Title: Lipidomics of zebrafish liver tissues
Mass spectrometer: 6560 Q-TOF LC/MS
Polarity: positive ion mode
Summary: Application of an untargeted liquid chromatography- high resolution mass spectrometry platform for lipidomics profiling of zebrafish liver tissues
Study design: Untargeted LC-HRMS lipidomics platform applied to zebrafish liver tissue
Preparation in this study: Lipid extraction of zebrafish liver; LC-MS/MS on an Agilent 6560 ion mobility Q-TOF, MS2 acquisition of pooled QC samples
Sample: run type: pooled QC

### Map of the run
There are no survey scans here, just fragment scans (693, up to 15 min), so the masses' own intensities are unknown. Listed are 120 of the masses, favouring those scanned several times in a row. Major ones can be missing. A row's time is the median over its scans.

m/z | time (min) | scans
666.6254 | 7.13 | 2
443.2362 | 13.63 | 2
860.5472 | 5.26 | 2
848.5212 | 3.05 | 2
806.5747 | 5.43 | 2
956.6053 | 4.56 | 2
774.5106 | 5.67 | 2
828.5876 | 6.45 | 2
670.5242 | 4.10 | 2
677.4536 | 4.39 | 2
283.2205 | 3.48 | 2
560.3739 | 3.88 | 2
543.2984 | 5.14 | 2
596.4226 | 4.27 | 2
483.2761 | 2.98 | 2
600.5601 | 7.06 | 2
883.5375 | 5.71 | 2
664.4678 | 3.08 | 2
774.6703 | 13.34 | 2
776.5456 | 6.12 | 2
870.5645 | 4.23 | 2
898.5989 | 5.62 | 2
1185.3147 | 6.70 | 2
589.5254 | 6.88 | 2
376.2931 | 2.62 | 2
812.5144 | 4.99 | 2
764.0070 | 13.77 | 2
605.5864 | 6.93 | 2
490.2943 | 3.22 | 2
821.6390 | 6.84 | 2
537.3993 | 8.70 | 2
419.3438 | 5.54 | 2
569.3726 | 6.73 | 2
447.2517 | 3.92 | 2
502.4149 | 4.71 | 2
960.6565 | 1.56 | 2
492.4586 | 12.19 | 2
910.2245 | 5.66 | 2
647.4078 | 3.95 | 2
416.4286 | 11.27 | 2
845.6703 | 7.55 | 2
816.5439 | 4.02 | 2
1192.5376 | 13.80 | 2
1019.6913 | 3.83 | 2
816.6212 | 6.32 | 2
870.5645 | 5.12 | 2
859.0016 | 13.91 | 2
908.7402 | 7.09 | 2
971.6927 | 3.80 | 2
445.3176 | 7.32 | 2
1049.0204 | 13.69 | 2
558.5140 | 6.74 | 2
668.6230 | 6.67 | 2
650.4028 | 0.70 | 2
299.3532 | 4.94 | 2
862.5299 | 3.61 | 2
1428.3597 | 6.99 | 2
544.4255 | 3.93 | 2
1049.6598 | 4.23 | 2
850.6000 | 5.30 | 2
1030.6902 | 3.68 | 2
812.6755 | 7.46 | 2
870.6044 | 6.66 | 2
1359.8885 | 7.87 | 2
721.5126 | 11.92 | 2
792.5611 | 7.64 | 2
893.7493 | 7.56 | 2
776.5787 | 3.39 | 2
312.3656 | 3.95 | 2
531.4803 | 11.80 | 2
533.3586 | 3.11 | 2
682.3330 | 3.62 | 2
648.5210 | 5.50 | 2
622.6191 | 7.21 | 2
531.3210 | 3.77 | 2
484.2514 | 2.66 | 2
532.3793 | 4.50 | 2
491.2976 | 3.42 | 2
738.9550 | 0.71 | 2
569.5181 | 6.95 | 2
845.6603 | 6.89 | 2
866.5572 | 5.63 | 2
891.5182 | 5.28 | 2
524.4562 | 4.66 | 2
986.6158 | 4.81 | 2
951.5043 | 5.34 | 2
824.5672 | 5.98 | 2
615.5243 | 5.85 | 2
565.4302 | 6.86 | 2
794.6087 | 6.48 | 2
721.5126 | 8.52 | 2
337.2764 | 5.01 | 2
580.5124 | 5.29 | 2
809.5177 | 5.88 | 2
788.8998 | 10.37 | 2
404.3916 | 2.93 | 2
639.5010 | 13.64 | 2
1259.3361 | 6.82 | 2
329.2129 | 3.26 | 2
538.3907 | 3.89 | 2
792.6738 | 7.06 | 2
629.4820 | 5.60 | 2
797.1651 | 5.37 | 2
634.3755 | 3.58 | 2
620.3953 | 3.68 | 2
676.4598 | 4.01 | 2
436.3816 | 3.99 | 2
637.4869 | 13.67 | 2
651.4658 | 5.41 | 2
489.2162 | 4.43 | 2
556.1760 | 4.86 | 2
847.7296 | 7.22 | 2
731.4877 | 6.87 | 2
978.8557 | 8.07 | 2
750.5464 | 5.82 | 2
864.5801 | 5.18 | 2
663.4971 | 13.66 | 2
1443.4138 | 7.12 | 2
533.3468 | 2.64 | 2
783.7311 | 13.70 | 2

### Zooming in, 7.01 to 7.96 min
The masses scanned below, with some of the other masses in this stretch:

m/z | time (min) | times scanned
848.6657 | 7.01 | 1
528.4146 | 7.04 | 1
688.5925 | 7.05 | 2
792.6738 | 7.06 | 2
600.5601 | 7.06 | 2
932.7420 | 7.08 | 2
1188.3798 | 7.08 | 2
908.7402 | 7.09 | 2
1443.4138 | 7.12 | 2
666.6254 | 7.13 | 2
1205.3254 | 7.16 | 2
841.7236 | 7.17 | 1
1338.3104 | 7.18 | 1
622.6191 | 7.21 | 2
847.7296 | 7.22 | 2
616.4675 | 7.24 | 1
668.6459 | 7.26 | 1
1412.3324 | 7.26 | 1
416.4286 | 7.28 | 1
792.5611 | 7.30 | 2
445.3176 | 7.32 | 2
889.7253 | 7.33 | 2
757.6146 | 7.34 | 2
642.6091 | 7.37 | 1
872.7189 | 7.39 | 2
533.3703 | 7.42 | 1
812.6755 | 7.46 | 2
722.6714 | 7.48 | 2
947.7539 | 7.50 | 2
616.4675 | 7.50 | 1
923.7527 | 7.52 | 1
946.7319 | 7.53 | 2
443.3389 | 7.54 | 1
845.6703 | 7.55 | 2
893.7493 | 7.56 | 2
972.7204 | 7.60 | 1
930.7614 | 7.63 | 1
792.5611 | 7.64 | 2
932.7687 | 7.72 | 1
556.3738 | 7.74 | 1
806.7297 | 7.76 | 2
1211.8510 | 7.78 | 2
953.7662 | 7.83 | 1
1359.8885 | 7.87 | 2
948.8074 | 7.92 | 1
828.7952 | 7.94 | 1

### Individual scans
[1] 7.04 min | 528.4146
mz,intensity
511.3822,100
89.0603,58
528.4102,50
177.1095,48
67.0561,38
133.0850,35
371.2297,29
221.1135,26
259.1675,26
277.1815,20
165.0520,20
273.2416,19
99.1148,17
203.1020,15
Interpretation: [M+NH4]+ of C26H54O9; probably CCCCCCCCCCOCCOCCOCCOCCOCCOCCOCCOCCO or a near isomer. (p = 0.72).
Peak formulas, by exact mass: m/z 89.0603 C4H9O2+; m/z 133.0850 C6H13O3+; m/z 259.1675 C17H23O2+; m/z 273.2416 C16H33O3+; m/z 371.2297 C16H35O9+; m/z 511.3822 C26H55O9+ (NH3 lost); m/z 528.4102 precursor

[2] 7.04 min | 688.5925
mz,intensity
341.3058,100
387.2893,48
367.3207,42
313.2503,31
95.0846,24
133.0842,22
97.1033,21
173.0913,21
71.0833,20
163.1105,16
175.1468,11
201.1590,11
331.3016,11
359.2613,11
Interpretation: Likely formula C43H74O5 ([M+NH4]+, ion C43H78NO5+). (p = 0.99). Class: Glycerolipids.
Peak formulas, by exact mass: m/z 95.0846 C7H11+; m/z 163.1105 C11H15O+; m/z 175.1468 C13H19+; m/z 313.2503 C22H33O+; m/z 341.3058 C21H41O3+; m/z 359.2613 C26H33N+•; m/z 367.3207 C23H43O3+; m/z 387.2893 C25H39O3+

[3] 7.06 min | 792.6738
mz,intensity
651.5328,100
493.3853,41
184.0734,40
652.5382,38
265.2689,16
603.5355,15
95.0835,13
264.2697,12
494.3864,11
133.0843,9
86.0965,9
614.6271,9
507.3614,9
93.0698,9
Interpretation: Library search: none. No formula scored well. By mass alone: 93.0698 C7H9+, 86.0965 C5H12N+.

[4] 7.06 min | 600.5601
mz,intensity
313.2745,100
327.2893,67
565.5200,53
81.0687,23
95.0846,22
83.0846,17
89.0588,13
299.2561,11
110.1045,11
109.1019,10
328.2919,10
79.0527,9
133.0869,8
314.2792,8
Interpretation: Lipid: DG 16:0_17:0 (C36H70O5, [M+NH4]+). The spectrum gives chain length, not branching or attachment site.
Peak formulas, by exact mass: m/z 81.0687 C6H9+; m/z 83.0846 C6H11+; m/z 95.0846 C7H11+; m/z 109.1019 C8H13+; m/z 299.2561 C18H35O3+; m/z 313.2745 C19H37O3+; m/z 327.2893 C20H39O3+; m/z 565.5200 C36H69O4+ (H2O + NH3 lost)

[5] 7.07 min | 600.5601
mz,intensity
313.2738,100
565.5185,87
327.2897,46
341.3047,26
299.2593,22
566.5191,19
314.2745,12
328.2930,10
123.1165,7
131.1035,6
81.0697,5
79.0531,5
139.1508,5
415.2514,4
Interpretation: Lipid: DG 33:0 (C36H70O5, [M+NH4]+).
Peak formulas, by exact mass: m/z 79.0531 C6H7+; m/z 81.0697 C6H9+; m/z 123.1165 C9H15+; m/z 299.2593 C18H35O3+; m/z 313.2738 C19H37O3+; m/z 327.2897 C20H39O3+; m/z 341.3047 C21H41O3+; m/z 565.5185 C36H69O4+ (H2O + NH3 lost)

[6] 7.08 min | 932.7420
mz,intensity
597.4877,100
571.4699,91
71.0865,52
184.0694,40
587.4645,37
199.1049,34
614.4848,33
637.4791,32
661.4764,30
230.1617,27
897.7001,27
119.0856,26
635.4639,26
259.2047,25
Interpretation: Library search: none. No formula scored well. Neutral losses: H2O + NH3 to 897.7001. By mass alone: 119.0856 C9H11+, 71.0865 C5H11+.

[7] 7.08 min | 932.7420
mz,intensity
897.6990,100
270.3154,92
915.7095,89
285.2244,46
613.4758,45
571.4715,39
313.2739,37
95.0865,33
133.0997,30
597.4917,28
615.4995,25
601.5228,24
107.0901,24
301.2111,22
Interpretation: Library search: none. No formula scored well. Neutral losses: NH3 to 915.7095, H2O + NH3 to 897.6990. By mass alone: 95.0865 C7H11+.

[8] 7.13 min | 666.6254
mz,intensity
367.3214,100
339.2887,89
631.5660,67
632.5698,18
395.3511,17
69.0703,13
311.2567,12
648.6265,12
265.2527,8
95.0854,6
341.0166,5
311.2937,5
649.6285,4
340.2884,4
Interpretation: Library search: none. No formula scored well. By mass alone: 95.0854 C7H11+, 69.0703 C5H9+.

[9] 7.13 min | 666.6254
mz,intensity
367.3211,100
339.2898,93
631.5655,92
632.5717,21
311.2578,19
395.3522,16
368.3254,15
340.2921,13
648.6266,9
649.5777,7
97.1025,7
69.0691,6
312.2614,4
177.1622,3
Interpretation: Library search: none. Formula candidates: C45H80NO2+ 0.77. The first would be C45H76O2 as [M+NH4]+. By mass alone: 69.0691 C5H9+.

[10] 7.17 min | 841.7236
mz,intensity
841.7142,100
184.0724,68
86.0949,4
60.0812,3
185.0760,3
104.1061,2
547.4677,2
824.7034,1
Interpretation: Fragments are those of a sphingomyelin. Mass fits SM 44:2;O2, C49H97N2O6P, as [M+H]+.
Peak formulas, by exact mass: m/z 60.0812 C3H10N+; m/z 184.0724 C5H15NO4P+; m/z 841.7142 precursor

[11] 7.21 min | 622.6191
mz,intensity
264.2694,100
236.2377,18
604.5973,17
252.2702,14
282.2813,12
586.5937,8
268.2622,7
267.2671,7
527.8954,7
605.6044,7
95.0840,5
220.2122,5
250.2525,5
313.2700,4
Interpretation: The fragments point to ceramide: Cer 18:1;O2/22:0, C40H79NO3, [M+H]+.
Peak formulas, by exact mass: m/z 236.2377 C16H30N+; m/z 250.2525 C17H32N+; m/z 264.2694 C18H34N+; m/z 267.2671 C18H35O+; m/z 268.2622 C17H34NO+; m/z 586.5937 C40H76NO+ (2 H2O lost)

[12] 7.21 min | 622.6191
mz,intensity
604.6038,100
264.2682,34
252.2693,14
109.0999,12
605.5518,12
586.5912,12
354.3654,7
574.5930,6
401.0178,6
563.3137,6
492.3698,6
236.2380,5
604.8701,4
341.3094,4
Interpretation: Likely formula C40H79NO3 ([M+H]+, ion C40H80NO3+). (p = 0.96). Class: Sphingolipids.
Peak formulas, by exact mass: m/z 236.2380 C16H30N+; m/z 252.2693 C17H34N+; m/z 264.2682 C18H34N+; m/z 574.5930 C39H76NO+ (CH4O2 lost); m/z 586.5912 C40H76NO+ (2 H2O lost); m/z 604.6038 C40H78NO2+ (H2O lost)

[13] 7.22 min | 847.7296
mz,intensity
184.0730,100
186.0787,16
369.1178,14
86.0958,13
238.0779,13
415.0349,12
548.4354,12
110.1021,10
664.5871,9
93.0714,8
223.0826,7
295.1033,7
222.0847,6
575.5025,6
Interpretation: A weak lead: PC O-40:1, C48H96NO7P, [M+NH4]+. (p = 0.57).
Peak formulas, by exact mass: m/z 86.0958 C5H12N+; m/z 184.0730 C5H15NO4P+; m/z 223.0826 C7H16N2O4P+; m/z 295.1033 C10H20N2O6P+

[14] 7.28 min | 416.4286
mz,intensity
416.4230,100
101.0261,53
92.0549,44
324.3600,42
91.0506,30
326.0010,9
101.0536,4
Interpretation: Ion formula C29H54N+; adduct and structure open. This scan alone may not settle the call.

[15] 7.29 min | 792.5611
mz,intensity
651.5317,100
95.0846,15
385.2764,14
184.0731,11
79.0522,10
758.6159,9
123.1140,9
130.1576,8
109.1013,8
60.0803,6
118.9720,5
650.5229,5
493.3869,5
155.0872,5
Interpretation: PE 40:6, C45H78NO8P, [M+H]+; phosphatidylethanolamine by its class-specific fragments.
Peak formulas, by exact mass: m/z 95.0846 C7H11+; m/z 109.1013 C8H13+; m/z 385.2764 C28H35N+•; m/z 493.3869 C30H53O5+

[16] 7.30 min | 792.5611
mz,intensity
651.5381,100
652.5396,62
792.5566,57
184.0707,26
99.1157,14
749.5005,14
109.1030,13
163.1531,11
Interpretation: Ion formula C45H79NO8P+; adduct and structure open. (p = 1.00). Class: Glycerophospholipids.
Peak formulas, by exact mass: m/z 99.1157 C7H15+; m/z 651.5381 C43H71O4+; m/z 749.5005 C42H72NO8P+•; m/z 792.5566 precursor

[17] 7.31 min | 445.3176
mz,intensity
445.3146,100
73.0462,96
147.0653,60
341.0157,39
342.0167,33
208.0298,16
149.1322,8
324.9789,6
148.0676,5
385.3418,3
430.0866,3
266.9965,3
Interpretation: Reads as siloxane background ion. (p = 0.95)

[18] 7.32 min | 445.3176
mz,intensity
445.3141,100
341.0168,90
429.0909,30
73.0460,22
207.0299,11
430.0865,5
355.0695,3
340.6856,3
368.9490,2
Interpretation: Reads as siloxane background ion. (p = 0.95)

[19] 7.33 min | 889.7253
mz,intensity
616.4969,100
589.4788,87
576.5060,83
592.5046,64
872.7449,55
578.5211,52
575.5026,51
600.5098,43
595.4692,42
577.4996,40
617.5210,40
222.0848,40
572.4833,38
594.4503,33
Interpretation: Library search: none. No formula scored well.

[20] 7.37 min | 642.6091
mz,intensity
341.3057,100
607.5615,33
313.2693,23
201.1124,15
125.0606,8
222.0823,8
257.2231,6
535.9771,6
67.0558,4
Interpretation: The fragments point to diacylglycerol: DG 18:0_18:0, C39H76O5, [M+NH4]+.
Peak formulas, by exact mass: m/z 125.0606 C7H9O2+; m/z 201.1124 C10H17O4+; m/z 341.3057 C21H41O3+; m/z 607.5615 C39H75O4+ (H2O + NH3 lost)

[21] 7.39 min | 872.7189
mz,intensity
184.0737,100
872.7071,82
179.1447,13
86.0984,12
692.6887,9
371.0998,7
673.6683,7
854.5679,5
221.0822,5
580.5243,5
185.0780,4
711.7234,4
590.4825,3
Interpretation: phosphatidylcholine; PC 42:1; C50H98NO8P; [M+H]+.
Peak formulas, by exact mass: m/z 184.0737 C5H15NO4P+; m/z 673.6683 C49H85+; m/z 692.6887 C45H90NO3+; m/z 872.7071 precursor

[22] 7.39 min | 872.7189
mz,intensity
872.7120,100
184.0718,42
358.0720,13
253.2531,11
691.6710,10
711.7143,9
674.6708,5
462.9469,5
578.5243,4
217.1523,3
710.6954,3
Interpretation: phosphatidylcholine; PC 42:1; C50H98NO8P; [M+H]+.
Peak formulas, by exact mass: m/z 253.2531 C17H33O+; m/z 578.5243 C33H73NO4P+; m/z 691.6710 C49H87O+; m/z 872.7120 precursor

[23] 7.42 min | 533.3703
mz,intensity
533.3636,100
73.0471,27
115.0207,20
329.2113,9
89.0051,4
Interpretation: Ion formula C26H54NaO9+; adduct and structure open. Another ion of the same compound would help confirm this.

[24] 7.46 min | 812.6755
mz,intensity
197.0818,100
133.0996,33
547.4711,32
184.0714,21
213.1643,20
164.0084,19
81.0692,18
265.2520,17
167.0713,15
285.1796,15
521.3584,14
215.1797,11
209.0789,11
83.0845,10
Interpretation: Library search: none. No formula scored well. By mass alone: 83.0845 C6H11+, 81.0692 C6H9+.

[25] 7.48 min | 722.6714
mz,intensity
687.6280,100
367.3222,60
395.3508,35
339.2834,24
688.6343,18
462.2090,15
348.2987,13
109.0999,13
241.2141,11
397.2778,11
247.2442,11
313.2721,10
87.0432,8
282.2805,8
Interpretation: Fragments are those of a diacylglycerol. Mass fits DG 20:1_22:1, C45H84O5, as [M+NH4]+.
Peak formulas, by exact mass: m/z 87.0432 C4H7O2+; m/z 282.2805 C18H36NO+; m/z 313.2721 C19H37O3+; m/z 367.3222 C23H43O3+; m/z 395.3508 C25H47O3+; m/z 687.6280 C45H83O4+ (H2O + NH3 lost)

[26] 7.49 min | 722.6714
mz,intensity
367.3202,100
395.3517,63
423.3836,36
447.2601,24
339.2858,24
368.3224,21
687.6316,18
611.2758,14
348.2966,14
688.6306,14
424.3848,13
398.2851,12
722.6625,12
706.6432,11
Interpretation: Fragments are those of a diacylglycerol. Mass fits DG 42:2, C45H84O5, as [M+NH4]+.
Peak formulas, by exact mass: m/z 367.3202 C23H43O3+; m/z 395.3517 C25H47O3+; m/z 423.3836 C27H51O3+; m/z 687.6316 C45H83O4+ (H2O + NH3 lost); m/z 722.6625 precursor

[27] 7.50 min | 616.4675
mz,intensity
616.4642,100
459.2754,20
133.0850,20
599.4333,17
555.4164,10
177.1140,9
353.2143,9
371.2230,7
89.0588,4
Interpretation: Ion formula C30H66NO11+; adduct and structure open. (p = 0.98). Class: Organooxygen compounds.
Peak formulas, by exact mass: m/z 89.0588 C4H9O2+; m/z 133.0850 C6H13O3+; m/z 177.1140 C11H15NO+•; m/z 599.4333 C30H63O11+ (NH3 lost); m/z 616.4642 precursor

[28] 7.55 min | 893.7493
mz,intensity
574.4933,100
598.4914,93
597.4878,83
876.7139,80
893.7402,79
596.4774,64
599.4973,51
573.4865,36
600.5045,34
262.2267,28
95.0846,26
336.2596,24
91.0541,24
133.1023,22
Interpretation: Tentative composition C57H98NO6+.

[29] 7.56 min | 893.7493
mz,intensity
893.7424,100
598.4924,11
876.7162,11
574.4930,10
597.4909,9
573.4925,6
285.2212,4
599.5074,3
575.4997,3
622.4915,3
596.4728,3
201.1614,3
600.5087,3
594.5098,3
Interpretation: Ion formula C57H98NO6+; adduct and structure open. (p = 0.91) Class: Glycerolipids. The selected precursor is its M+1 isotope peak.

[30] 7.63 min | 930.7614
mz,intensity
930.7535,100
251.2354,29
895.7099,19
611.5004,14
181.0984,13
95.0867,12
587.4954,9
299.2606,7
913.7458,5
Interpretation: Tentative composition C60H100NO6+. (p = 0.75).
Peak formulas, by exact mass: m/z 251.2354 C17H31O+; m/z 299.2606 C21H33N+•; m/z 611.5004 C40H67O4+; m/z 913.7458 C60H99NO5+•; m/z 930.7535 precursor

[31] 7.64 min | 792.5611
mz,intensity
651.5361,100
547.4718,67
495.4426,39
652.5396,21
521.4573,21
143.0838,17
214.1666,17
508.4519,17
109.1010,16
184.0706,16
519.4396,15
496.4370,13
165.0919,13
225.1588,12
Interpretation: Ion formula C45H79NO8P+; adduct and structure open. (p = 1.00). Class: Glycerophospholipids.
Peak formulas, by exact mass: m/z 109.1010 C8H13+; m/z 165.0919 C10H13O2+; m/z 496.4370 C30H58NO4+; m/z 508.4519 C35H58NO+; m/z 519.4396 C33H59O4+; m/z 521.4573 C33H61O4+; m/z 547.4718 C35H63O4+; m/z 651.5361 C43H71O4+

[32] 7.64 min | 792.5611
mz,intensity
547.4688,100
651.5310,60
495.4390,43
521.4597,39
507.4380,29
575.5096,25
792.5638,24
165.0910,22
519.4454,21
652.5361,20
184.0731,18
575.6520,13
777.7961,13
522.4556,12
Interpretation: phosphatidylethanolamine; PE 40:6; C45H78NO8P; [M+H]+. Only the total of carbons and double bonds is known.
Peak formulas, by exact mass: m/z 165.0910 C10H13O2+; m/z 495.4390 C31H59O4+; m/z 507.4380 C32H59O4+; m/z 547.4688 C35H63O4+

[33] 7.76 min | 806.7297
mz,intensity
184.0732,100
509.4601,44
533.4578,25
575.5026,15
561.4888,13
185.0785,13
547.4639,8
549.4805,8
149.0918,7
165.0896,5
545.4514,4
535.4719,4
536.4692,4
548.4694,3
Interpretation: triacylglycerol; TG 47:2; C50H92O6; [M+NH4]+.
Peak formulas, by exact mass: m/z 533.4578 C34H61O4+; m/z 535.4719 C34H63O4+; m/z 536.4692 C33H62NO4+; m/z 561.4888 C36H65O4+; m/z 575.5026 C37H67O4+

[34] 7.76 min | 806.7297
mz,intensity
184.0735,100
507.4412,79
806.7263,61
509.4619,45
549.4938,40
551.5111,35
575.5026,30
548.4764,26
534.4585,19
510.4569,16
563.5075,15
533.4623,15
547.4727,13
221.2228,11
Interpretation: [M+NH4]+ of TG 47:2, C50H92O6 (rule-based lipid annotation).
Peak formulas, by exact mass: m/z 507.4412 C32H59O4+; m/z 547.4727 C35H63O4+; m/z 548.4764 C35H64O4+•; m/z 575.5026 C37H67O4+; m/z 806.7263 precursor

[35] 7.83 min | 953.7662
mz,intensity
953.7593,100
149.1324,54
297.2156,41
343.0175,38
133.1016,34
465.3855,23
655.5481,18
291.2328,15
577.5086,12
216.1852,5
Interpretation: Tentative composition C61H102NaO6+.
Peak formulas, by exact mass: m/z 133.1016 C10H13+; m/z 149.1324 C11H17+; m/z 291.2328 C19H31O2+; m/z 655.5481 C46H71O2+; m/z 953.7593 precursor

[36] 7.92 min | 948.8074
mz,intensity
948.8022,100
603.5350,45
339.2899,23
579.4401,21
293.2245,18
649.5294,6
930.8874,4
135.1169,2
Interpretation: Likely formula C61H102O6 ([M+NH4]+, ion C61H106NO6+). (p = 0.86). Class: Glycerolipids.
Peak formulas, by exact mass: m/z 135.1169 C10H15+; m/z 293.2245 C22H29+; m/z 339.2899 C21H39O3+; m/z 579.4401 C38H59O4+; m/z 603.5350 C39H71O4+; m/z 649.5294 C39H71NO6+•; m/z 948.8022 precursor

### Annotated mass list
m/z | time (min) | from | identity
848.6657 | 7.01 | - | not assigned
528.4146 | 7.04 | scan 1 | likely CCCCCCCCCCOCCOCCOCCOCCOCCOCCOCCOCCO or an isomer, C26H54O9 [M+NH4]+, usually a lab contaminant
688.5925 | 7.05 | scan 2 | probably C43H74O5 [M+NH4]+
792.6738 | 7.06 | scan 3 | not assigned
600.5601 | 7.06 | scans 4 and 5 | DG 16:0_17:0, C36H70O5 [M+NH4]+
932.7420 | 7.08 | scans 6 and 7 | not assigned
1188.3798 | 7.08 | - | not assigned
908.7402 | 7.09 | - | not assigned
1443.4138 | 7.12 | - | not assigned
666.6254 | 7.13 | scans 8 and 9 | not assigned
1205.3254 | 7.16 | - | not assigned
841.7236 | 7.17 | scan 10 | SM 44:2;O2, C49H97N2O6P [M+H]+
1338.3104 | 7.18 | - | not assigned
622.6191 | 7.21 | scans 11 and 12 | Cer 18:1;O2/22:0, C40H79NO3 [M+H]+
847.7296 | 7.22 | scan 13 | tentatively PC O-40:1, C48H96NO7P [M+NH4]+
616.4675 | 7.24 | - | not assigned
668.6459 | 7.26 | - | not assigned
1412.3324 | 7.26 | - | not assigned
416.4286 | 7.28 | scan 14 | probably C29H54N+
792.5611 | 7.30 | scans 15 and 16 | PE 40:6, C45H78NO8P [M+H]+
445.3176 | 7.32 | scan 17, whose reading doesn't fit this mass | not assigned
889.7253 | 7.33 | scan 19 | not assigned
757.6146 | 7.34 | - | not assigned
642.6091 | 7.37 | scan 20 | DG 18:0_18:0, C39H76O5 [M+NH4]+
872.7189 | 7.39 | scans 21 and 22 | PC 42:1, C50H98NO8P [M+H]+
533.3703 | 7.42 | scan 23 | probably C26H54NaO9+
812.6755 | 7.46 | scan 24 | not assigned
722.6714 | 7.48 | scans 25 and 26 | DG 20:1_22:1, C45H84O5 [M+NH4]+
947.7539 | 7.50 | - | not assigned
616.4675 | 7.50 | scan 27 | C30H66NO11+
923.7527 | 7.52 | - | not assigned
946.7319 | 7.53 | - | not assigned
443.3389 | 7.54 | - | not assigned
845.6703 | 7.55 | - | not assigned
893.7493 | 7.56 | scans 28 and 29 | perhaps an isotope peak of C57H98NO6+
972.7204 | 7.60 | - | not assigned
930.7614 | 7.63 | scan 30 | tentatively C60H100NO6+
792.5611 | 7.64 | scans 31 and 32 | PE 40:6, C45H78NO8P [M+H]+
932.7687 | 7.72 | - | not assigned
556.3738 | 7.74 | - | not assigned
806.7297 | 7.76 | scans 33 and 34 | TG 47:2, C50H92O6 [M+NH4]+
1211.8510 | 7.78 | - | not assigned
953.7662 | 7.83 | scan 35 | tentatively C61H102NaO6+
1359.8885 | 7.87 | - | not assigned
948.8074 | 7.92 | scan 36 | probably C61H102O6 [M+NH4]+
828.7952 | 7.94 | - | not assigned